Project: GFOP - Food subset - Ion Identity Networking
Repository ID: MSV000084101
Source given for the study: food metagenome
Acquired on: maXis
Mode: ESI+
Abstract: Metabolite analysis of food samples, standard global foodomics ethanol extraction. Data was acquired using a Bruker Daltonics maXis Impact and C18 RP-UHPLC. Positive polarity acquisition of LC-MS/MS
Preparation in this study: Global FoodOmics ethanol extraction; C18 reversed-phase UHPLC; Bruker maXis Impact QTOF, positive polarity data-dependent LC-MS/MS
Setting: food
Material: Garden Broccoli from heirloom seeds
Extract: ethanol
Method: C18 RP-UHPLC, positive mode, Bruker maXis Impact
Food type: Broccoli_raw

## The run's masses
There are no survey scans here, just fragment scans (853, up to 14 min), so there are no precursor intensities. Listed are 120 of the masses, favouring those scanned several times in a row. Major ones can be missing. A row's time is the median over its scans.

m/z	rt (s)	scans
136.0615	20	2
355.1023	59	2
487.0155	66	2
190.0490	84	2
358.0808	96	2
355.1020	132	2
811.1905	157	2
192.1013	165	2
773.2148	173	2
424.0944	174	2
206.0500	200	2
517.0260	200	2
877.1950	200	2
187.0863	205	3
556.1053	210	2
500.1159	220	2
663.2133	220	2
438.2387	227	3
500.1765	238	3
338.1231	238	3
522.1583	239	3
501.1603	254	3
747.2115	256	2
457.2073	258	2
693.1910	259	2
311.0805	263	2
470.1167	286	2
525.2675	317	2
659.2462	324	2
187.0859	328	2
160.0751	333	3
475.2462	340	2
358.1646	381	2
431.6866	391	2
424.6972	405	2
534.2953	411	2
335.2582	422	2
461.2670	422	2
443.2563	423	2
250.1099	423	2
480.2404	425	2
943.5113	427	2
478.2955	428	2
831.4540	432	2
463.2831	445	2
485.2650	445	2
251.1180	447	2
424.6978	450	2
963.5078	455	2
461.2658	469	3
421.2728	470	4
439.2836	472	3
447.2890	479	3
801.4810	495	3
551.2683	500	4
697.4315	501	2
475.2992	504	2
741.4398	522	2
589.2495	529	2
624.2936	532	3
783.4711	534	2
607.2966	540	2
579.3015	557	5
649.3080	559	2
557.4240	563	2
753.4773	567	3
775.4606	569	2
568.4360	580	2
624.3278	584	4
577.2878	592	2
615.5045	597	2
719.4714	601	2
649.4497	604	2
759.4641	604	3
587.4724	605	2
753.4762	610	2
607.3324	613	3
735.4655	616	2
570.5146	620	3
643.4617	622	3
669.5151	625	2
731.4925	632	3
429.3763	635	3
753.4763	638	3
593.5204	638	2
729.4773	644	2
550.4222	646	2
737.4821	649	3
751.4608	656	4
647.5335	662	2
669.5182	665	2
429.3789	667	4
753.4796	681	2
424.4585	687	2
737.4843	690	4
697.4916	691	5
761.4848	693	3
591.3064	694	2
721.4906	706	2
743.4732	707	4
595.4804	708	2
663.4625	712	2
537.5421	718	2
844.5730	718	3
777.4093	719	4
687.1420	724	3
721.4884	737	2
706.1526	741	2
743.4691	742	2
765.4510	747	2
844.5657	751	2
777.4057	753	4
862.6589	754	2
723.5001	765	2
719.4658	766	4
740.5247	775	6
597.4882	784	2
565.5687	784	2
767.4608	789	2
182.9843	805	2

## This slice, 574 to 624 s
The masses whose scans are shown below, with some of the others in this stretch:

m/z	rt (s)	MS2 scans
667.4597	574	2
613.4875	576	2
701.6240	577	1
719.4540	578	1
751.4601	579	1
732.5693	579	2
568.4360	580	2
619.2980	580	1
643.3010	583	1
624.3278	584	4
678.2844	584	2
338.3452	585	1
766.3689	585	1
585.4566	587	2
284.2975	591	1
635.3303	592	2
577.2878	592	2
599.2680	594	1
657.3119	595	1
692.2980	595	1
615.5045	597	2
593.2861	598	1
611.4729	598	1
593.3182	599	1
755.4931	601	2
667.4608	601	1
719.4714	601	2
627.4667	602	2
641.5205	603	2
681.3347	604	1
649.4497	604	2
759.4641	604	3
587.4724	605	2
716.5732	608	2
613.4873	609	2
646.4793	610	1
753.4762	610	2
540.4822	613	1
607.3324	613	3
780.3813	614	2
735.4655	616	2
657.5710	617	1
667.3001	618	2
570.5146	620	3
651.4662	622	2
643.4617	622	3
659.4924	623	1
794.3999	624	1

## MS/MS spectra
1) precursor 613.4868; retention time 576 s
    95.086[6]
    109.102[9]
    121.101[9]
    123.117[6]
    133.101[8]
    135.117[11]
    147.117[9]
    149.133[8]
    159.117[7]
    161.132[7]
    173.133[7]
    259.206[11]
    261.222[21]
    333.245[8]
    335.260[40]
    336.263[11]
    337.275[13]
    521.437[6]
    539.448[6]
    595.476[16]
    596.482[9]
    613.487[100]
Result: Assigned product ions: 595.476 C39H63O4+, 337.275 C21H37O3+, 335.260 C21H35O3+, 261.222 C18H29O+. Likely formula C39H64O5 ([M+H]+, ion C39H65O5+). Estimated probability 0.95.

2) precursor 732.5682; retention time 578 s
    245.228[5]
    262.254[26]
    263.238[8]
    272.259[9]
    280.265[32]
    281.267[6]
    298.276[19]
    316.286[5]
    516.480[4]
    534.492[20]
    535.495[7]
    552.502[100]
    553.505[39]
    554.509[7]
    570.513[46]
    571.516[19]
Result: Peaks explained: 570.513 C34H68NO5+, 552.502 C34H66NO4+. Likely formula C40H77NO10 ([M+H]+, ion C40H78NO10+). Estimated probability 0.99.

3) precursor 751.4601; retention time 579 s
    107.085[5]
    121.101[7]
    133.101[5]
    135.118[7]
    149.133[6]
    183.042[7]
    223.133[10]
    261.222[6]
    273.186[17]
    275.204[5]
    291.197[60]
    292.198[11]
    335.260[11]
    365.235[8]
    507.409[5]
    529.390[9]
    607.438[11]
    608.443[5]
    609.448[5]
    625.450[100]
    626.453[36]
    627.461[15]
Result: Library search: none. Formula: undetermined. Fragments with one fitting formula: 149.133 C11H17+, 135.118 C10H15+, 121.101 C9H13+.

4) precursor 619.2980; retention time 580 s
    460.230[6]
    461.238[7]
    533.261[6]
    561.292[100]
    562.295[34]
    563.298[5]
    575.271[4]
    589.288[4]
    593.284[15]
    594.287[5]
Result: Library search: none. Tentative formulas, best first: C29H47O14+, score 0.21.

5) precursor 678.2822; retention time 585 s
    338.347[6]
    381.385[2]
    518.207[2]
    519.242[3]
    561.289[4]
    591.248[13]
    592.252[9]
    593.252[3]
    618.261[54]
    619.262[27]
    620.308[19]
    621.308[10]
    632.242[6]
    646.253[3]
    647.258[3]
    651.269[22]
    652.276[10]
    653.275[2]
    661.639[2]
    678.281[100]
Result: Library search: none. Formula: undetermined. Mass differences fit HCN to 651.269, C2H6O to 632.242, C2H4O2 to 618.261.

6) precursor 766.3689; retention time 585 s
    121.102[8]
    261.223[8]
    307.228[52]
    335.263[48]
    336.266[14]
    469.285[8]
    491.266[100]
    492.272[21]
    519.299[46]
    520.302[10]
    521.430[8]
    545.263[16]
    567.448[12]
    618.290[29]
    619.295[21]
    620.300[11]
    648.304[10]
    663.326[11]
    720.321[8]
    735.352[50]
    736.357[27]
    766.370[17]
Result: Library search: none. Formula: undetermined. Mass differences fit CH2O to 736.357. Fragments with one fitting formula: 121.102 C9H13+.

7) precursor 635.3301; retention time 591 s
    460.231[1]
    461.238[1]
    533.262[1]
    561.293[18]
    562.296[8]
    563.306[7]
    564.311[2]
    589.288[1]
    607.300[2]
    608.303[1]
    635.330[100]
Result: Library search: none. Tentative formulas, best first: C30H51O14+, score 0.11. Mass differences fit C2H4 to 607.300.

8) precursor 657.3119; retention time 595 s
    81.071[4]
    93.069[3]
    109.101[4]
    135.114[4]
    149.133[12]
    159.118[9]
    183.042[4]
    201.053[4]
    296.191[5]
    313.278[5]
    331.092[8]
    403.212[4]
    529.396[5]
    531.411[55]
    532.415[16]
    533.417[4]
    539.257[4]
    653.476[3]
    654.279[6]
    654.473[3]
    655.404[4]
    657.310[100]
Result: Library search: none. Formula: undetermined. Fragments with one fitting formula: 149.133 C11H17+, 109.101 C8H13+, 81.071 C6H9+.

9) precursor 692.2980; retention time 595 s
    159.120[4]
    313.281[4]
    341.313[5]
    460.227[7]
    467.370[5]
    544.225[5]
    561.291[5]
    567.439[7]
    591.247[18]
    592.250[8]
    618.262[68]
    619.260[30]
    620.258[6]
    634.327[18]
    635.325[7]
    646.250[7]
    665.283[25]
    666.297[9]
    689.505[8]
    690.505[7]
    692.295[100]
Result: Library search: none. Formula: undetermined. Mass differences fit HCN to 665.283, C2H6O to 646.250.

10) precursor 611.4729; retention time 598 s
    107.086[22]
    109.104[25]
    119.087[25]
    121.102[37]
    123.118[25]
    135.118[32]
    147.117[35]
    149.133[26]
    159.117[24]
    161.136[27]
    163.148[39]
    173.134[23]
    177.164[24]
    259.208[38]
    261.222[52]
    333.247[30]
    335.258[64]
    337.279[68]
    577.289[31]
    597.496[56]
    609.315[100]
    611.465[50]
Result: The ion is C39H63O5+. A better scan would help confirm this. Estimated probability 0.90.

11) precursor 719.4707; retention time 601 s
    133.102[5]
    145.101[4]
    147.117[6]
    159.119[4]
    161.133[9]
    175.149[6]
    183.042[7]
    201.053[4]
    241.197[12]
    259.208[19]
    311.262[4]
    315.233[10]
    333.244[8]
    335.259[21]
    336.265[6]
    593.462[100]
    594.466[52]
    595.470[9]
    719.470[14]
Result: Fragment formulas: 335.259 C21H35O3+, 315.233 C21H31O2+, 241.197 C18H25+. Ion formula probably C41H68O8P+.

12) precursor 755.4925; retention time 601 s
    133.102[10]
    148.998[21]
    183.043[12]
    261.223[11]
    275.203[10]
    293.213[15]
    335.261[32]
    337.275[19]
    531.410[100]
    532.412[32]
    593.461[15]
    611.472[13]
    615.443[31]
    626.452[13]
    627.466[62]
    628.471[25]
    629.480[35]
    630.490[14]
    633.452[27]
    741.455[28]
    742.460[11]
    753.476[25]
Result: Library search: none. Formula: undetermined. Mass differences fit C5H7NO3 to 626.452.

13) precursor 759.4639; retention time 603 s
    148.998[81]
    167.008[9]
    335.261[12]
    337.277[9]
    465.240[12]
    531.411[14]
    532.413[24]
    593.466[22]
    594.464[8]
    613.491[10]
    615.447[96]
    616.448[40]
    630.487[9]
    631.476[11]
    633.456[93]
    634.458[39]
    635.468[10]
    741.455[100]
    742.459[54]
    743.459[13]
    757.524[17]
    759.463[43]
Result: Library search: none. Tentative formulas, best first: C38H67N2O13+, score 0.57. The first would be C38H66N2O13 as [M+H]+. If C38H67N2O13+: fragments: 741.455 C38H65N2O12+, 633.456 C34H65O10+, 532.413 C36H54NO2+. Mass differences fit H2O to 741.455.

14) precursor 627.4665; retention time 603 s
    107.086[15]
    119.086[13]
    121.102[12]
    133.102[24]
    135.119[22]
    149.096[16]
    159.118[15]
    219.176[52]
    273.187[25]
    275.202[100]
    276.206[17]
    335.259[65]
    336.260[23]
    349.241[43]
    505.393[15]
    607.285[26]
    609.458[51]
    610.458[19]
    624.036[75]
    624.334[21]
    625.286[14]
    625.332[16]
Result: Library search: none. Formula: undetermined. Mass differences fit H2O to 609.458. Fragments with one fitting formula: 133.102 C10H13+, 121.102 C9H13+, 119.086 C9H11+, 107.086 C8H11+.

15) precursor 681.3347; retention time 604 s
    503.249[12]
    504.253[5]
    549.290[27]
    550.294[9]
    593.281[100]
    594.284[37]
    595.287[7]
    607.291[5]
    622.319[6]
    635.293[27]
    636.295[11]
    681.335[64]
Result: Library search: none. Formula: undetermined. Mass differences fit C2H6O to 635.293, C5H8O4 to 549.290.

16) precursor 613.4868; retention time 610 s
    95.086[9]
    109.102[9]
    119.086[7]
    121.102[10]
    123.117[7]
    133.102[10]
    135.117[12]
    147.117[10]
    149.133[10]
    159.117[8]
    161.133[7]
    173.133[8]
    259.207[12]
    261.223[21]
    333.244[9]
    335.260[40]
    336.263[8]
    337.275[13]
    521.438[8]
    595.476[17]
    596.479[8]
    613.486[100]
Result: Assigned ions: 335.260 C21H35O3+, 261.223 C18H29O+. Likely formula C39H64O5 ([M+H]+, ion C39H65O5+). Estimated probability 0.95.

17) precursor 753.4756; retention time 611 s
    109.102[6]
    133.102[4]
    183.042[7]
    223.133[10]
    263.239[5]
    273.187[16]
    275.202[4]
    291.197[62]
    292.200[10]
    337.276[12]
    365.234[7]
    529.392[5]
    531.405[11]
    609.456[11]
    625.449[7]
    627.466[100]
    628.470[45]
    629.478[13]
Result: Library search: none. Tentative formulas, best first: C41H69O12+, score 0.75. The first would be C41H68O12 as [M+H]+. If C41H69O12+: assigned product ions: 629.478 C39H65O6+, 531.405 C33H55O5+, 337.276 C21H37O3+, 291.197 C18H27O3+, 223.133 C13H19O3+, 183.042 C12H7O2+.

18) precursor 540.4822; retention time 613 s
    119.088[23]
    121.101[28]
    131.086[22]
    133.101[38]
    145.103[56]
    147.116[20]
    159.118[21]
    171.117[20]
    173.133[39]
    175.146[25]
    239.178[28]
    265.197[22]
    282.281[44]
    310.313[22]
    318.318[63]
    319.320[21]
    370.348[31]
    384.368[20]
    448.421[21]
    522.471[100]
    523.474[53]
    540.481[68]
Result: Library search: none. Tentative formulas, best first: C36H62NO2+, score 0.70; C33H66NO2S+, score 0.14. The first would be C36H61NO2 as [M+H]+. If C36H62NO2+: fragment formulas: 522.471 C36H60NO+, 318.318 C22H40N+, 282.281 C18H36NO+, 173.133 C13H17+. Mass differences fit H2O to 522.471.

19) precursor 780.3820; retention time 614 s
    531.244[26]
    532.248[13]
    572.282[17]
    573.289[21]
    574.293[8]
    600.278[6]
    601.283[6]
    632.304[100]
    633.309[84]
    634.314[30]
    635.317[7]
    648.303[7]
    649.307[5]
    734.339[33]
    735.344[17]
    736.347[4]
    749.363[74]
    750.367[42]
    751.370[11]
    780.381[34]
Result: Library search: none. Formula: undetermined. Mass differences fit CH2O to 750.367, C2H6O to 734.339.

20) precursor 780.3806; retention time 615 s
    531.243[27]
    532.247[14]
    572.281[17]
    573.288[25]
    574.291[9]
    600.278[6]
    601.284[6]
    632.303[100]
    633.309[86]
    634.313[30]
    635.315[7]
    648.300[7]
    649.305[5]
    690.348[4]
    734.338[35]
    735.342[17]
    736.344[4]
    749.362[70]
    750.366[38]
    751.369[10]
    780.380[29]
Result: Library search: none. Formula: undetermined. Mass differences fit CH2O to 750.366, C2H6O to 734.338.

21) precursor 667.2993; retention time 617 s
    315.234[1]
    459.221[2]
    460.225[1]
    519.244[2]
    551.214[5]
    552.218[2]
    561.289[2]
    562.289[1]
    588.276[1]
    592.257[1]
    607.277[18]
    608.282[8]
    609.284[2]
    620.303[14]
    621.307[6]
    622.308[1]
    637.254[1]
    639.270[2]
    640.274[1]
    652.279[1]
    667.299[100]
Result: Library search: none. Formula: undetermined. Mass differences fit C2H4 to 639.270, C2H4O2 to 607.277.

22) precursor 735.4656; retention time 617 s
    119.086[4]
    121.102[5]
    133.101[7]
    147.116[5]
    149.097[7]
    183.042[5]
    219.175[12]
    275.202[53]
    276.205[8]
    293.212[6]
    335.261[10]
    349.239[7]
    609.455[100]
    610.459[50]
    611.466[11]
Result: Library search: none. Tentative formulas, best first: C41H67O11+, score 0.18. Fragments with one fitting formula: 121.102 C9H13+.

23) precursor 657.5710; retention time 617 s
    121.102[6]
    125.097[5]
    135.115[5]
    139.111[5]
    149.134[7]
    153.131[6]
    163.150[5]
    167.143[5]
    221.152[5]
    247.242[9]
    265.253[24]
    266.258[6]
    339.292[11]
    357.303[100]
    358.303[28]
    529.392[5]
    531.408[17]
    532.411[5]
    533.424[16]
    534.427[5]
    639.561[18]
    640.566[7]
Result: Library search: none. Formula: undetermined. Mass differences fit H2O to 639.561. Fragments with one fitting formula: 149.134 C11H17+, 125.097 C8H13O+, 121.102 C9H13+.

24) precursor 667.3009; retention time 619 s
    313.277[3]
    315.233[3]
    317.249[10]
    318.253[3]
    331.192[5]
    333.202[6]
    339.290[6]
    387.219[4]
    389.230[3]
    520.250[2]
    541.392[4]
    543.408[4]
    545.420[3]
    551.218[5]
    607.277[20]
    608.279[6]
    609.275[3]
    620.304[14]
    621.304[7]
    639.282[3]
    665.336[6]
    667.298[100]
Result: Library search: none. Formula: undetermined. Mass differences fit C2H4O2 to 607.277.

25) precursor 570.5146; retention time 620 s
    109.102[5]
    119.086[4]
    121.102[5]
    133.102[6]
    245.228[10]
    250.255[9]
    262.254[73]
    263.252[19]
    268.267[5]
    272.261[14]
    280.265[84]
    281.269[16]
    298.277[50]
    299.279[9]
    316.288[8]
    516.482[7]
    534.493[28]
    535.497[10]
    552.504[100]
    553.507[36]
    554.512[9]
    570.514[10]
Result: The ion is C34H68NO5+. Estimated probability 1.00.

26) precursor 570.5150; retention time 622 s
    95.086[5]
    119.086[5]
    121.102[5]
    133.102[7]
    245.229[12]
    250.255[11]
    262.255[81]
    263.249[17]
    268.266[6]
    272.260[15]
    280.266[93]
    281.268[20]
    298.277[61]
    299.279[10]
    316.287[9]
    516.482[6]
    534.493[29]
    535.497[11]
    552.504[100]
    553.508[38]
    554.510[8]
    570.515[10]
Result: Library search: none. Formula: undetermined. Mass differences fit H2O to 552.504, 2 H2O to 534.493. Fragments with one fitting formula: 121.102 C9H13+, 119.086 C9H11+.

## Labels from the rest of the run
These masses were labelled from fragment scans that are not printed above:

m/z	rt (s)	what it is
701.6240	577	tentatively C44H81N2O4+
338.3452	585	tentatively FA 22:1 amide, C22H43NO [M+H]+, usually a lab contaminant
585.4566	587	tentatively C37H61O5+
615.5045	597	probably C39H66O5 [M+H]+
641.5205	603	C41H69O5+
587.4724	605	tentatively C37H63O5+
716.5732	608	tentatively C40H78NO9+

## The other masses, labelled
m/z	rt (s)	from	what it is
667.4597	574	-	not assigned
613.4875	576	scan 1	probably C39H64O5 [M+H]+
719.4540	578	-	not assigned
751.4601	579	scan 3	not assigned
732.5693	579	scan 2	probably C40H77NO10 [M+H]+
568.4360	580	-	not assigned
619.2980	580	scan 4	not assigned
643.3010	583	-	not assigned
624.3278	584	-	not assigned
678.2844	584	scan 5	not assigned
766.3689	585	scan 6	not assigned
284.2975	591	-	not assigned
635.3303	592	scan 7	not assigned
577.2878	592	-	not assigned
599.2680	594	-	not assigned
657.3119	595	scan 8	not assigned
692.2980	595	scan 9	not assigned
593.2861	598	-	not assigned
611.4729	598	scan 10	probably C39H63O5+
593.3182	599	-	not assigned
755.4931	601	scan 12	not assigned
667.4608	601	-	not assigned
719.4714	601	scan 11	tentatively C41H68O8P+
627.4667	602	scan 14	not assigned
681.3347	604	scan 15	not assigned
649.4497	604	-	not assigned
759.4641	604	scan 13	not assigned
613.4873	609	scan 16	probably C39H64O5 [M+H]+
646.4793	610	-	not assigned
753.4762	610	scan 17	not assigned
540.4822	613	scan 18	not assigned
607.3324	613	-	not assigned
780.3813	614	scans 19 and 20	not assigned
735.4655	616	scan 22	not assigned
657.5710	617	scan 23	not assigned
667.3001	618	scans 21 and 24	not assigned
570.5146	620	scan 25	C34H68NO5+
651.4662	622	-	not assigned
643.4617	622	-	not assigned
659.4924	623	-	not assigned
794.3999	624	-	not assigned